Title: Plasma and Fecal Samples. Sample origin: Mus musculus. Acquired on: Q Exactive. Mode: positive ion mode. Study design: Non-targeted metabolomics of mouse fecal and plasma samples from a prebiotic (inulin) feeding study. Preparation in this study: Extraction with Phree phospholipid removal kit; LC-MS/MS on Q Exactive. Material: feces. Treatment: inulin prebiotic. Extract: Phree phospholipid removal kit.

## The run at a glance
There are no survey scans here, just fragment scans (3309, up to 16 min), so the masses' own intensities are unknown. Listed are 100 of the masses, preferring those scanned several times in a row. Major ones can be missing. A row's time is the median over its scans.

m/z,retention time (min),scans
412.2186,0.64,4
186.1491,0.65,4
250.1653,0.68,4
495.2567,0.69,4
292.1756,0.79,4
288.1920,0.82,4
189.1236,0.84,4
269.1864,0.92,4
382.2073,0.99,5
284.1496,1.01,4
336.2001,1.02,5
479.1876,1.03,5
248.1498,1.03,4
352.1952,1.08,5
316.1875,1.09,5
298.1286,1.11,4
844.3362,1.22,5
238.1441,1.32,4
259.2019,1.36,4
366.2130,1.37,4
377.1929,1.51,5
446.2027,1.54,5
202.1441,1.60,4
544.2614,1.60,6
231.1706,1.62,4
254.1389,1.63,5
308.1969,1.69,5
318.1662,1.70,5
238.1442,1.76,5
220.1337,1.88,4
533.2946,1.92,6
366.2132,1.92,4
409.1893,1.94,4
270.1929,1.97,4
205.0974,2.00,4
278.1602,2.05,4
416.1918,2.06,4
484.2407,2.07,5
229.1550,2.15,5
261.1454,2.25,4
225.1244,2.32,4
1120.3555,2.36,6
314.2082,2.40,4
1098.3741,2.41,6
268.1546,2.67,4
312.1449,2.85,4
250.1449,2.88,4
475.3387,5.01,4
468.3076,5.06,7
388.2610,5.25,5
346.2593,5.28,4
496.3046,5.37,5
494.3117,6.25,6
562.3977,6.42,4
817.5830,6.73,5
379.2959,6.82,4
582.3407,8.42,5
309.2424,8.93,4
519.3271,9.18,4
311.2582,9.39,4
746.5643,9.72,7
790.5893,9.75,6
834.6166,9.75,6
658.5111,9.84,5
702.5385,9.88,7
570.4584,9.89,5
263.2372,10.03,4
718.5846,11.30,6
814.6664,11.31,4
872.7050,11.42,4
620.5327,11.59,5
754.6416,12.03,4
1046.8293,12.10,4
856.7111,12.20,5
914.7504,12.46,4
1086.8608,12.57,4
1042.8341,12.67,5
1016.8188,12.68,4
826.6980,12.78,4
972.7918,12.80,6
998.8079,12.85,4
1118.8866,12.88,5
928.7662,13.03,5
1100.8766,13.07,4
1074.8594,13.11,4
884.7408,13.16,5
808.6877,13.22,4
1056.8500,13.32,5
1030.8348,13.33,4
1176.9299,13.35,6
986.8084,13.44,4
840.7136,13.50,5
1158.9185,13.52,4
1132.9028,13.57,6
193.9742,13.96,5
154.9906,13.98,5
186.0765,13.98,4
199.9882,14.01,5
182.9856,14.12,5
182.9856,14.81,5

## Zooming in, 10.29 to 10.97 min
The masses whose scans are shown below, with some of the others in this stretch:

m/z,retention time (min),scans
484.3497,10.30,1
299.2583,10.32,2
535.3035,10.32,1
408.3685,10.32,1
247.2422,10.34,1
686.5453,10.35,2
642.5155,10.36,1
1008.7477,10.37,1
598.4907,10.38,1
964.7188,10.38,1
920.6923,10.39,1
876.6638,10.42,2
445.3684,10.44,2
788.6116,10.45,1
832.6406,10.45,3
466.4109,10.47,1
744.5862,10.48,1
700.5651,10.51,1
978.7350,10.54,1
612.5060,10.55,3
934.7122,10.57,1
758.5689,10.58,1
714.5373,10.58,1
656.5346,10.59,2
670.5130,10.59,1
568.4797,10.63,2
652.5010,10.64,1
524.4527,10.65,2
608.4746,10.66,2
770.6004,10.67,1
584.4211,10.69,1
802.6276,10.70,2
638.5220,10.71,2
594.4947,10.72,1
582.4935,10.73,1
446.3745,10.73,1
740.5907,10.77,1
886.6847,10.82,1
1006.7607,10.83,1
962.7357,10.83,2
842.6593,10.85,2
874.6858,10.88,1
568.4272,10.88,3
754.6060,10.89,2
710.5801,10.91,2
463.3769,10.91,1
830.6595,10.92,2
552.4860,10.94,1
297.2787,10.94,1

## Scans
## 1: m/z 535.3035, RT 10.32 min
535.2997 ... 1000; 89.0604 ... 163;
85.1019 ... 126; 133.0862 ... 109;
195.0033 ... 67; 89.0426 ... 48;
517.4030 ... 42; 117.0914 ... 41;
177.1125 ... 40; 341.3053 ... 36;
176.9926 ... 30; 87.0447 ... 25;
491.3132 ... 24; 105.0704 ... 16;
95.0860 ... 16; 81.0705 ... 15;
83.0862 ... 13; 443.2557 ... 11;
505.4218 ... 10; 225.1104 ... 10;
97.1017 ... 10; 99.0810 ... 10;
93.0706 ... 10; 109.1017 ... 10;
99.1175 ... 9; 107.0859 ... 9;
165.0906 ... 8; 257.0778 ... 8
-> Tentatively the lipid LPG 18:0 (C24H49O9P, [M+Na]+). A better scan would help confirm this. (p = 0.68).
Peak formulas, by exact mass:
535.2997: precursor
491.3132: C23H49NaO7P+ (CO2 lost)
341.3053: C21H41O3+ (C3H8NaO6P lost)
225.1104: C10H18NaO4+
195.0033: C3H9NaO6P+
177.1125: C8H17O4+
176.9926: C3H7NaO5P+
165.0906: C10H13O2+
133.0862: C6H13O3+
117.0914: C6H13O2+
109.1017: C8H13+
107.0859: C8H11+
105.0704: C8H9+
99.1175: C7H15+
99.0810: C6H11O+
97.1017: C7H13+
95.0860: C7H11+
93.0706: C7H9+
89.0604: C4H9O2+
87.0447: C4H7O2+
85.1019: C6H13+
83.0862: C6H11+
81.0705: C6H9+

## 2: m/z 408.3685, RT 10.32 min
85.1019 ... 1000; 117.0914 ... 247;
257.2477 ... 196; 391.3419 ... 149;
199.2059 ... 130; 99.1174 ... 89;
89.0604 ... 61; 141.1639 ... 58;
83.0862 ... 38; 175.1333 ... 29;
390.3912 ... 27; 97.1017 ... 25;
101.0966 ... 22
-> C22H50NO5+; most likely C22H46O5 as [M+NH4]+. No structure assigned. (p = 0.95).
Chance of each structure for C22H46O5 [M+NH4]+:
0.25 CCCCCCCCCCOCC(C)OCC(C)OCC(C)OCC(C)O
0.14 2-[2-[2-(2-tetradecoxyethoxy)ethoxy]ethoxy]ethanol, CCCCCCCCCCCCCCOCCOCCOCCOCCO
0.10 1-[2-[2-[2-(2-butoxyethoxy)ethoxy]ethoxy]ethoxy]decane, CCCCCCCCCCOCCOCCOCCOCCOCCCC
0.51 something else
Peak formulas, by exact mass:
391.3419: C22H47O5+ (NH3 lost)
199.2059: C13H27O+
141.1639: C10H21+
117.0914: C6H13O2+
99.1174: C7H15+
85.1019: C6H13+

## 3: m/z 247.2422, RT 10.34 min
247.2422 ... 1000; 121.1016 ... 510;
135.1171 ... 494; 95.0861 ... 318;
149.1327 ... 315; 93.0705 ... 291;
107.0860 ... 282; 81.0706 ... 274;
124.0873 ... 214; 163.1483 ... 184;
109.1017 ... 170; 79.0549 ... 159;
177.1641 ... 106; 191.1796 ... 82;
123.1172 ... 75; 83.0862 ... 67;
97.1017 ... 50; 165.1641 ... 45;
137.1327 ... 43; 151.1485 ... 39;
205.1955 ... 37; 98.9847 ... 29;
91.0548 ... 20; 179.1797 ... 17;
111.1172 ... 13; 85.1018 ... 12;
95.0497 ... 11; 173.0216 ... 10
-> The ion is C18H31+. May be an in-source fragment. (p = 1.00).
Peak formulas, by exact mass:
247.2422: precursor
205.1955: C15H25+ (C3H6 lost)
191.1796: C14H23+ (C4H8 lost)
177.1641: C13H21+ (C5H10 lost)
165.1641: C12H21+ (C6H10 lost)
163.1483: C12H19+ (C6H12 lost)
151.1485: C11H19+ (C7H12 lost)
149.1327: C11H17+ (C7H14 lost)
137.1327: C10H17+ (C8H14 lost)
135.1171: C10H15+ (C8H16 lost)
123.1172: C9H15+ (C9H16 lost)
121.1016: C9H13+ (C9H18 lost)
109.1017: C8H13+ (C10H18 lost)
107.0860: C8H11+ (C10H20 lost)
97.1017: C7H13+ (C11H18 lost)
95.0861: C7H11+ (C11H20 lost)
93.0705: C7H9+ (C11H22 lost)
91.0548: C7H7+ (C11H24 lost)
83.0862: C6H11+ (C12H20 lost)
81.0706: C6H9+ (C12H22 lost)
79.0549: C6H7+ (C12H24 lost)

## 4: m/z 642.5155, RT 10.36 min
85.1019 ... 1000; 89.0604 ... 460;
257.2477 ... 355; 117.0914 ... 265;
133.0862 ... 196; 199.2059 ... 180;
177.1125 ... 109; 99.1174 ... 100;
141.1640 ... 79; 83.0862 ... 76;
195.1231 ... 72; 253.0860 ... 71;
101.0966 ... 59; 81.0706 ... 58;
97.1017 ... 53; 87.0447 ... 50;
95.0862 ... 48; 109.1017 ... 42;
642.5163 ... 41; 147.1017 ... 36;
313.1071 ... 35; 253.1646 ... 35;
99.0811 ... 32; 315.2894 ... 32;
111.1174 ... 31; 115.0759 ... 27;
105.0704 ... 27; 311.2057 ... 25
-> C33H72NO10+; most likely C33H68O10 as [M+NH4]+. No structure assigned. (p = 0.79).
Chance of each structure for C33H68O10 [M+NH4]+:
0.19 CCCCCCCCCCOCC(C)OCC(C)OCC(C)OCC(C)OCC(C)OCCOCCOCCOCCO (in silico)
0.81 something else
Peak formulas, by exact mass:
642.5163: precursor
257.2477: C16H33O2+
199.2059: C13H27O+
195.1231: C8H19O5+
177.1125: C8H17O4+
141.1640: C10H21+
133.0862: C6H13O3+
117.0914: C6H13O2+
109.1017: C8H13+
101.0966: C6H13O+
99.1174: C7H15+
97.1017: C7H13+
95.0862: C7H11+
89.0604: C4H9O2+
87.0447: C4H7O2+
85.1019: C6H13+
83.0862: C6H11+
81.0706: C6H9+

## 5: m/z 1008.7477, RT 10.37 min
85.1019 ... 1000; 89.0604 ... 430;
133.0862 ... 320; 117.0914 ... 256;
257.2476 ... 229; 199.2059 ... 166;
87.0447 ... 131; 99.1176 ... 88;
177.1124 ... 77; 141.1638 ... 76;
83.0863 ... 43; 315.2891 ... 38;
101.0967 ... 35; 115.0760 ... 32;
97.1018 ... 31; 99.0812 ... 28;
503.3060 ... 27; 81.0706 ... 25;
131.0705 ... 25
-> Fragments with one fitting formula: 141.1638 C10H21+, 133.0862 C6H13O3+, 117.0914 C6H13O2+, 99.1176 C7H15+, 89.0604 C4H9O2+, 87.0447 C4H7O2+, 85.1019 C6H13+.

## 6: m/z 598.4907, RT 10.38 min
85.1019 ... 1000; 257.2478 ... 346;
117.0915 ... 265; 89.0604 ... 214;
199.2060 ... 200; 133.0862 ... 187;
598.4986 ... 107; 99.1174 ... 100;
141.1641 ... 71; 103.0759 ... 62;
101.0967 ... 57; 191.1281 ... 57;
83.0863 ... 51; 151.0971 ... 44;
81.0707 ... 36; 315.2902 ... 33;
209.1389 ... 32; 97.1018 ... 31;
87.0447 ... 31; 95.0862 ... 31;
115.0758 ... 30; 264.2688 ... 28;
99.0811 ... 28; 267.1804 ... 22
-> C31H68NO9+; most likely C31H64O9 as [M+NH4]+. No structure assigned. (p = 0.90).
Chance of each structure for C31H64O9 [M+NH4]+:
0.22 CCCCCCCCCCOCC(C)OCC(C)OCC(C)OCC(C)OCC(C)OCCOCCOCCO (in silico)
0.78 something else
Peak formulas, by exact mass:
257.2478: C16H33O2+
199.2060: C13H27O+
191.1281: C9H19O4+
151.0971: C6H15O4+
141.1641: C10H21+
117.0915: C6H13O2+
103.0759: C5H11O2+
101.0967: C6H13O+
99.1174: C7H15+
85.1019: C6H13+
83.0863: C6H11+

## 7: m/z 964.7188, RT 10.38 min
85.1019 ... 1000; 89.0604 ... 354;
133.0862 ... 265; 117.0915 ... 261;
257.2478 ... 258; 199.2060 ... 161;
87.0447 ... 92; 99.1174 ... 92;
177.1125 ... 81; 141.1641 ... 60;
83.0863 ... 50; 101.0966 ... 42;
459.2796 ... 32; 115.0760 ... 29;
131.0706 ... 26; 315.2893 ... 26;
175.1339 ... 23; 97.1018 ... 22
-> C48H102NO17+; most likely C48H98O17 as [M+NH4]+. No structure assigned. (p = 0.80).
Chance of each structure for C48H98O17 [M+NH4]+:
0.19 CCCCCCCCCCOCC(C)OCC(C)OCC(C)OCC(C)OCC(C)OCC(C)OCCOCCOCCOCCOCCOCCOCCOCCOCCOCCO (in silico)
0.81 something else
Peak formulas, by exact mass:
257.2478: C16H33O2+
199.2060: C13H27O+
177.1125: C8H17O4+
141.1641: C10H21+
133.0862: C6H13O3+
117.0915: C6H13O2+
101.0966: C6H13O+
99.1174: C7H15+
89.0604: C4H9O2+
87.0447: C4H7O2+
85.1019: C6H13+
83.0863: C6H11+

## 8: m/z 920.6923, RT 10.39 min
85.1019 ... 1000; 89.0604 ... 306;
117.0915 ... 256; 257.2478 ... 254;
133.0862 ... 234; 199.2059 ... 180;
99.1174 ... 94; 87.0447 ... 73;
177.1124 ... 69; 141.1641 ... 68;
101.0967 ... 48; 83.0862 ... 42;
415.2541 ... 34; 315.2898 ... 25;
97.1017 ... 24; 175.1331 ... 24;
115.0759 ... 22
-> Ion formula probably C46H98NO16+. (p = 0.57).
Chance of each structure for C46H94O16 [M+NH4]+:
0.16 CCCCCCCCCCOCC(C)OCC(C)OCC(C)OCC(C)OCC(C)OCC(C)OCCOCCOCCOCCOCCOCCOCCOCCOCCO (in silico)
0.84 something else
Peak formulas, by exact mass:
257.2478: C16H33O2+
199.2059: C13H27O+
177.1124: C8H17O4+
141.1641: C10H21+
133.0862: C6H13O3+
117.0915: C6H13O2+
101.0967: C6H13O+
99.1174: C7H15+
89.0604: C4H9O2+
87.0447: C4H7O2+
85.1019: C6H13+
83.0862: C6H11+

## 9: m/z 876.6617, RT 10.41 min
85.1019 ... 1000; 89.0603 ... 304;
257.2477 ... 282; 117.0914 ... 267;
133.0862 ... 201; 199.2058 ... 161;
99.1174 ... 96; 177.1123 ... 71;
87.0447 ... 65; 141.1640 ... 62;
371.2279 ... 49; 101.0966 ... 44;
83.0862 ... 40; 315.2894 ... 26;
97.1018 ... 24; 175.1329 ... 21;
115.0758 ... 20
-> C44H94NO15+; most likely C44H90O15 as [M+NH4]+. No structure assigned. (p = 0.74).
Chance of each structure for C44H90O15 [M+NH4]+:
0.19 CCCCCCCCCCOCC(C)OCC(C)OCC(C)OCC(C)OCC(C)OCC(C)OCCOCCOCCOCCOCCOCCOCCOCCO (in silico)
0.81 something else
Peak formulas, by exact mass:
371.2279: C16H35O9+
257.2477: C16H33O2+
199.2058: C13H27O+
177.1123: C8H17O4+
141.1640: C10H21+
133.0862: C6H13O3+
117.0914: C6H13O2+
101.0966: C6H13O+
99.1174: C7H15+
89.0603: C4H9O2+
87.0447: C4H7O2+
85.1019: C6H13+
83.0862: C6H11+

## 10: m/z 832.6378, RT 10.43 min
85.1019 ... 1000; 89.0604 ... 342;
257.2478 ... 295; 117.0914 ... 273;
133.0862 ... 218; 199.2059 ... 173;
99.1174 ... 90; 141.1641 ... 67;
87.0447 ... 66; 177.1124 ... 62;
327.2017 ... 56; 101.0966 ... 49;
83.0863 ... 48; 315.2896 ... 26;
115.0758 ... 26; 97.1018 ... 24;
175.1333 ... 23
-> C42H90NO14+; most likely C42H86O14 as [M+NH4]+. No structure assigned. A better scan would help confirm this. (p = 0.71).
Chance of each structure for C42H86O14 [M+NH4]+:
0.24 CCCCCCCCCCCCCCCCOCCOCCOCCOCCOCCOCCOCCOCCOCCOCCOCCOCCOCCO
0.76 something else
Peak formulas, by exact mass:
327.2017: C14H31O8+
257.2478: C16H33O2+
199.2059: C13H27O+
177.1124: C8H17O4+
141.1641: C10H21+
133.0862: C6H13O3+
117.0914: C6H13O2+
101.0966: C6H13O+
99.1174: C7H15+
89.0604: C4H9O2+
87.0447: C4H7O2+
85.1019: C6H13+
83.0863: C6H11+

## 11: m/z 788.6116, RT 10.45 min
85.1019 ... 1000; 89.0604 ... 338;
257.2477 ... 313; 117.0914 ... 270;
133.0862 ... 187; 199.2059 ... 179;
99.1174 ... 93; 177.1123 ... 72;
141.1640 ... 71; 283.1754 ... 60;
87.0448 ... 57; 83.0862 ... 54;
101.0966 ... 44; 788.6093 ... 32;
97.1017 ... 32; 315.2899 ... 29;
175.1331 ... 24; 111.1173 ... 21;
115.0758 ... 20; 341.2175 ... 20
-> C40H86NO13+; most likely C40H82O13 as [M+NH4]+. No structure assigned. (p = 0.74).
Chance of each structure for C40H82O13 [M+NH4]+:
0.22 CCCCCCCCCCOCC(C)OCC(C)OCC(C)OCC(C)OCC(C)OCC(C)OCCOCCOCCOCCOCCOCCO (in silico)
0.78 something else
Peak formulas, by exact mass:
788.6093: precursor
283.1754: C12H27O7+
257.2477: C16H33O2+
199.2059: C13H27O+
177.1123: C8H17O4+
141.1640: C10H21+
133.0862: C6H13O3+
117.0914: C6H13O2+
101.0966: C6H13O+
99.1174: C7H15+
89.0604: C4H9O2+
87.0448: C4H7O2+
85.1019: C6H13+
83.0862: C6H11+

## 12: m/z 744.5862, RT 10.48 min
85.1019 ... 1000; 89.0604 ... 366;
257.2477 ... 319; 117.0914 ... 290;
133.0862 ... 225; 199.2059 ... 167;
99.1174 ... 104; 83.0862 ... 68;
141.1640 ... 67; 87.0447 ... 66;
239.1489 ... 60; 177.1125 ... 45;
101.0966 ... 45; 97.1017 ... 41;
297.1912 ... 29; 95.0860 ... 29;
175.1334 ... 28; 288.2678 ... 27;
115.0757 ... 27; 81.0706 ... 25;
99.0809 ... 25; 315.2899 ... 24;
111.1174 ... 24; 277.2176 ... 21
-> Ion formula probably C38H82NO12+. (p = 0.59).
Chance of each structure for C38H78O12 [M+NH4]+:
0.18 CCCCCCCCCCOCC(C)OCC(C)OCC(C)OCC(C)OCC(C)OCC(C)OCCOCCOCCOCCOCCO (in silico)
0.82 something else
Peak formulas, by exact mass:
257.2477: C16H33O2+
239.1489: C10H23O6+
199.2059: C13H27O+
177.1125: C8H17O4+
141.1640: C10H21+
133.0862: C6H13O3+
117.0914: C6H13O2+
101.0966: C6H13O+
99.1174: C7H15+
97.1017: C7H13+
89.0604: C4H9O2+
87.0447: C4H7O2+
85.1019: C6H13+
83.0862: C6H11+

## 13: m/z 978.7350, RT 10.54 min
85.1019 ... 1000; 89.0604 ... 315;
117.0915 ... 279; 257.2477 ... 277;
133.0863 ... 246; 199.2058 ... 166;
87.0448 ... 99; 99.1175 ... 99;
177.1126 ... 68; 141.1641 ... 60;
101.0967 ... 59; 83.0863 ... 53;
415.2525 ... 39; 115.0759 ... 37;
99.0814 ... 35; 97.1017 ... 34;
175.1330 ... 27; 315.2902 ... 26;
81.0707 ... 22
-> C49H104NO17+; most likely C49H100O17 as [M+NH4]+. No structure assigned. A better scan would help confirm this. (p = 0.74).
Peak formulas, by exact mass:
257.2477: C16H33O2+
199.2058: C13H27O+
177.1126: C8H17O4+
141.1641: C10H21+
133.0863: C6H13O3+
117.0915: C6H13O2+
101.0967: C6H13O+
99.1175: C7H15+
89.0604: C4H9O2+
87.0448: C4H7O2+
85.1019: C6H13+
83.0863: C6H11+

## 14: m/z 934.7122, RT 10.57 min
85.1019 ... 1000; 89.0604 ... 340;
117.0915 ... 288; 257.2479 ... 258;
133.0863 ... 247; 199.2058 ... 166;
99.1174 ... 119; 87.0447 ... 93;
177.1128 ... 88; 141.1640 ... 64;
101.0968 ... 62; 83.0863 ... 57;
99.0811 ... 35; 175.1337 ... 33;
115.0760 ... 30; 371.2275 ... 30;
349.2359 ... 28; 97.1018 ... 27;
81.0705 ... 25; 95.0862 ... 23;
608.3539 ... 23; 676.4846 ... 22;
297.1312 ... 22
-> Fragments with one fitting formula: 141.1640 C10H21+, 133.0863 C6H13O3+, 117.0915 C6H13O2+, 101.0968 C6H13O+, 99.1174 C7H15+, 89.0604 C4H9O2+, 87.0447 C4H7O2+, 85.1019 C6H13+, 83.0863 C6H11+.

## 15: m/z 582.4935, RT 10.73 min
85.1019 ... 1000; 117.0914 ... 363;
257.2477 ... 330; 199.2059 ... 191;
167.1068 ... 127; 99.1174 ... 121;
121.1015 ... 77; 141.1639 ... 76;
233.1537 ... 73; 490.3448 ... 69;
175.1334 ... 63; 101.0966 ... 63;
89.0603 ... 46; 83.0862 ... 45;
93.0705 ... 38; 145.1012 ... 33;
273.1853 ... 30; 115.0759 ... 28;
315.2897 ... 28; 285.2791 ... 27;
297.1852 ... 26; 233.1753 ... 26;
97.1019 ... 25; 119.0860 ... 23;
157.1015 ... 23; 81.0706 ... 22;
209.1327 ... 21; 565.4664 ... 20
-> C31H68NO8+; most likely C31H64O8 as [M+NH4]+. No structure assigned. (p = 0.92).
Chance of each structure for C31H64O8 [M+NH4]+:
0.19 CCCCCCCCCCOCC(C)OCC(C)OCC(C)OCC(C)OCC(C)OCC(C)OCC(C)O (in silico)
0.81 something else
Peak formulas, by exact mass:
257.2477: C16H33O2+
233.1537: C15H21O2+
199.2059: C13H27O+
175.1334: C9H19O3+
167.1068: C10H15O2+
141.1639: C10H21+
121.1015: C9H13+
117.0914: C6H13O2+
101.0966: C6H13O+
99.1174: C7H15+
85.1019: C6H13+
83.0862: C6H11+

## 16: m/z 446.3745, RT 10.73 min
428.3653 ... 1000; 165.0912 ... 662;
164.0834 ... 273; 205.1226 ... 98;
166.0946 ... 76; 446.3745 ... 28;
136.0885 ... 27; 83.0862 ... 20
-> Level 4: C27H47N3O2 | [M+H]+.
Peak formulas, by exact mass:
446.3745: precursor
428.3653: C27H46N3O+ (H2O lost)
205.1226: C13H17O2+
165.0912: C10H13O2+
164.0834: C10H12O2+•

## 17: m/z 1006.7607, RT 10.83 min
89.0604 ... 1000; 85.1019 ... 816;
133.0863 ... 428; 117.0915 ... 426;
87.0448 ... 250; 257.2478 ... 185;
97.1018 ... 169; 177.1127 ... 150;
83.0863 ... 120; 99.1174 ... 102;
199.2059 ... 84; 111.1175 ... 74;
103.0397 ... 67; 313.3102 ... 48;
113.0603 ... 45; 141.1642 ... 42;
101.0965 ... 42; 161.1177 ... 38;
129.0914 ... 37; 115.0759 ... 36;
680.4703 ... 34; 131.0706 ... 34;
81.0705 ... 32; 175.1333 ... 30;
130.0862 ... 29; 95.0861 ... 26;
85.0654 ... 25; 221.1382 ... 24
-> Fragments with one fitting formula: 133.0863 C6H13O3+, 117.0915 C6H13O2+, 111.1175 C8H15+, 103.0397 C4H7O3+, 99.1174 C7H15+, 97.1018 C7H13+, 89.0604 C4H9O2+, 87.0448 C4H7O2+, 85.1019 C6H13+, 83.0863 C6H11+.

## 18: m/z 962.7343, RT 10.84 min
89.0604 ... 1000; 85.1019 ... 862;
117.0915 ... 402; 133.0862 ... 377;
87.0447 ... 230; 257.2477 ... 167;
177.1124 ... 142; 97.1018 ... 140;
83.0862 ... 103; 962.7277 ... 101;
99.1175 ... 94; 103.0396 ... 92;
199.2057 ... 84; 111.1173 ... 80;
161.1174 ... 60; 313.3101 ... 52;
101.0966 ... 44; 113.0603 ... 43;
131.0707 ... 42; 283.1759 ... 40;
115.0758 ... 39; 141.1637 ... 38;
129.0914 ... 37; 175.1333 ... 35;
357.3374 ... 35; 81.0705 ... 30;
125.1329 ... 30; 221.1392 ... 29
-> C49H104NO16+; most likely C49H100O16 as [M+NH4]+. No structure assigned. (p = 0.71).
Peak formulas, by exact mass:
962.7277: precursor
313.3101: C20H41O2+
283.1759: C12H27O7+
257.2477: C16H33O2+
199.2057: C13H27O+
177.1124: C8H17O4+
161.1174: C8H17O3+
133.0862: C6H13O3+
131.0707: C6H11O3+
117.0915: C6H13O2+
113.0603: C6H9O2+
111.1173: C8H15+
103.0396: C4H7O3+
101.0966: C6H13O+
99.1175: C7H15+
97.1018: C7H13+
89.0604: C4H9O2+
87.0447: C4H7O2+
85.1019: C6H13+
83.0862: C6H11+

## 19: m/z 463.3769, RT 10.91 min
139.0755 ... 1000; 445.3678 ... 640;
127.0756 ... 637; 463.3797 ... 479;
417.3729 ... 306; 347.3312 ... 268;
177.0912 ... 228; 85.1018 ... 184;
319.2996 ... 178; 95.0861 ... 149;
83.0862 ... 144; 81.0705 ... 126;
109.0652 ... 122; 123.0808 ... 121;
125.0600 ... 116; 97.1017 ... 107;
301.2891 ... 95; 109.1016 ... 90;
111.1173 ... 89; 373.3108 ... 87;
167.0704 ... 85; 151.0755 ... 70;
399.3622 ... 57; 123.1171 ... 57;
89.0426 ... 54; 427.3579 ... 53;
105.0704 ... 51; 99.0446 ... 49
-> The ion is C29H51O4+. (p = 0.99).
Peak formulas, by exact mass:
463.3797: precursor
445.3678: C29H49O3+ (H2O lost)
427.3579: C29H47O2+ (2 H2O lost)
417.3729: C28H49O2+ (CH2O2 lost)
399.3622: C28H47O+ (CH2O2 + H2O lost)
373.3108: C25H41O2+ (C4H10O2 lost)
347.3312: C24H43O+ (C5H8O3 lost)
319.2996: C22H39O+ (C7H12O3 lost)
301.2891: C22H37+ (C7H14O4 lost)
177.0912: C11H13O2+
167.0704: C9H11O3+
151.0755: C9H11O2+
139.0755: C8H11O2+
127.0756: C7H11O2+
125.0600: C7H9O2+
123.1171: C9H15+
123.0808: C8H11O+
111.1173: C8H15+
109.1016: C8H13+
109.0652: C7H9O+
105.0704: C8H9+
99.0446: C5H7O2+
97.1017: C7H13+
95.0861: C7H11+
85.1018: C6H13+
83.0862: C6H11+
81.0705: C6H9+

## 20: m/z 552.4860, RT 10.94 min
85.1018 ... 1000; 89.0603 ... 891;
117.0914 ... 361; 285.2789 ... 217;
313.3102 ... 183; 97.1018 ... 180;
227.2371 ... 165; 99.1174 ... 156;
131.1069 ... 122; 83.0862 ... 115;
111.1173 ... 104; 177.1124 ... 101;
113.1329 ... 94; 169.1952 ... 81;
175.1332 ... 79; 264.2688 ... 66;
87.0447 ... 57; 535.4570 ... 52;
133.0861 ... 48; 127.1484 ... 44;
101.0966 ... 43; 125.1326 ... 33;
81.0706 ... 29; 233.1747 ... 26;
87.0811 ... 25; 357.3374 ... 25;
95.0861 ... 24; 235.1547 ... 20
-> C30H66NO7+; most likely C30H62O7 as [M+NH4]+. No structure assigned. (p = 0.96).
Chance of each structure for C30H62O7 [M+NH4]+:
0.43 CCCCCCCCCCCCOCC(C)OCC(C)OCC(C)OCC(C)OCC(C)OCC(C)O
0.57 something else
Peak formulas, by exact mass:
535.4570: C30H63O7+ (NH3 lost)
285.2789: C18H37O2+
264.2688: C18H34N+
227.2371: C15H31O+
175.1332: C9H19O3+
169.1952: C12H25+
131.1069: C7H15O2+
127.1484: C9H19+
117.0914: C6H13O2+
113.1329: C8H17+
111.1173: C8H15+
101.0966: C6H13O+
99.1174: C7H15+
97.1018: C7H13+
87.0447: C4H7O2+
85.1018: C6H13+
83.0862: C6H11+

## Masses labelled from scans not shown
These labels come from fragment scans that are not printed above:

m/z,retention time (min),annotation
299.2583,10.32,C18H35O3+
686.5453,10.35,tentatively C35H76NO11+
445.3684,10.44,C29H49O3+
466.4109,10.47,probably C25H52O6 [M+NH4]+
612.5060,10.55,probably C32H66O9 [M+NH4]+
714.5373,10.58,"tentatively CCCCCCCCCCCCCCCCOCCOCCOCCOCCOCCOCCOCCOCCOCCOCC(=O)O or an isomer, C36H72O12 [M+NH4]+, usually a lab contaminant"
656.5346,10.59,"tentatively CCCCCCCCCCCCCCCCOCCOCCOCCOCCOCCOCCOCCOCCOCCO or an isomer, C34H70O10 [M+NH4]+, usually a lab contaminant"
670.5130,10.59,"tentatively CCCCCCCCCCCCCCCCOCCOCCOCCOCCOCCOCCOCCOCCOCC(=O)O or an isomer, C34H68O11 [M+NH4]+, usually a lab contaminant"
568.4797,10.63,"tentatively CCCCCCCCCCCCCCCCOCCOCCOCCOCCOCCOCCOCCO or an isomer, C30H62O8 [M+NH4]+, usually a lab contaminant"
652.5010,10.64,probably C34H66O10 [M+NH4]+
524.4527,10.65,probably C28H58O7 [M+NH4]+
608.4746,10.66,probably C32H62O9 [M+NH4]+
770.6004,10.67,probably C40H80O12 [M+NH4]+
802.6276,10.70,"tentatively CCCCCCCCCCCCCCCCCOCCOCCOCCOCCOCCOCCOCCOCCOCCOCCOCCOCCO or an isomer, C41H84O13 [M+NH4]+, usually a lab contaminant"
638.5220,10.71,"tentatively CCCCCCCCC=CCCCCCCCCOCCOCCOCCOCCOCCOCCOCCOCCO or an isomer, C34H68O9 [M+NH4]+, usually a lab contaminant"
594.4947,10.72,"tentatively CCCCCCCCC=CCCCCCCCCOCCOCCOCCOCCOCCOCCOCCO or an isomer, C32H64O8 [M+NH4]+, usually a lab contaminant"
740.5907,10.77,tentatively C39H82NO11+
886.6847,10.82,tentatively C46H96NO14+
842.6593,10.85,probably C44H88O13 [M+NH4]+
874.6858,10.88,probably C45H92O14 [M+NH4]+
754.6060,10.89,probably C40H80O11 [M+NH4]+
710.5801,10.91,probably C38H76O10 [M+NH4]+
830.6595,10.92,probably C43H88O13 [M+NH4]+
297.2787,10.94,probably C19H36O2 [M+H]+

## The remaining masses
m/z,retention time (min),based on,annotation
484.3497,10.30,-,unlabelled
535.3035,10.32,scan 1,"tentatively LPG 18:0, C24H49O9P [M+Na]+"
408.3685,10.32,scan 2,probably C22H46O5 [M+NH4]+
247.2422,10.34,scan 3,C18H31+
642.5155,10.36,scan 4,probably C33H68O10 [M+NH4]+
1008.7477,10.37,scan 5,unlabelled
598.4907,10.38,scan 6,probably C31H64O9 [M+NH4]+
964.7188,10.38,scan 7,probably C48H98O17 [M+NH4]+
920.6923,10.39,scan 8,tentatively C46H98NO16+
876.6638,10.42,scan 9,probably C44H90O15 [M+NH4]+
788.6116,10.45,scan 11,probably C40H82O13 [M+NH4]+
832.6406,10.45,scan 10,probably C42H86O14 [M+NH4]+
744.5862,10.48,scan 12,tentatively C38H82NO12+
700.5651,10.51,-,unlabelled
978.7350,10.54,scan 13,probably C49H100O17 [M+NH4]+
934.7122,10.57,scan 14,unlabelled
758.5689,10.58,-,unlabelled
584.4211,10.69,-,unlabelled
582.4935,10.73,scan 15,probably C31H64O8 [M+NH4]+
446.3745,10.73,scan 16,probably C27H47N3O2 [M+H]+
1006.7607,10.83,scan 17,unlabelled
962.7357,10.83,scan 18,probably C49H100O16 [M+NH4]+
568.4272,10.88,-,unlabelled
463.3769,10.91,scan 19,C29H51O4+
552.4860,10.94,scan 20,probably C30H62O7 [M+NH4]+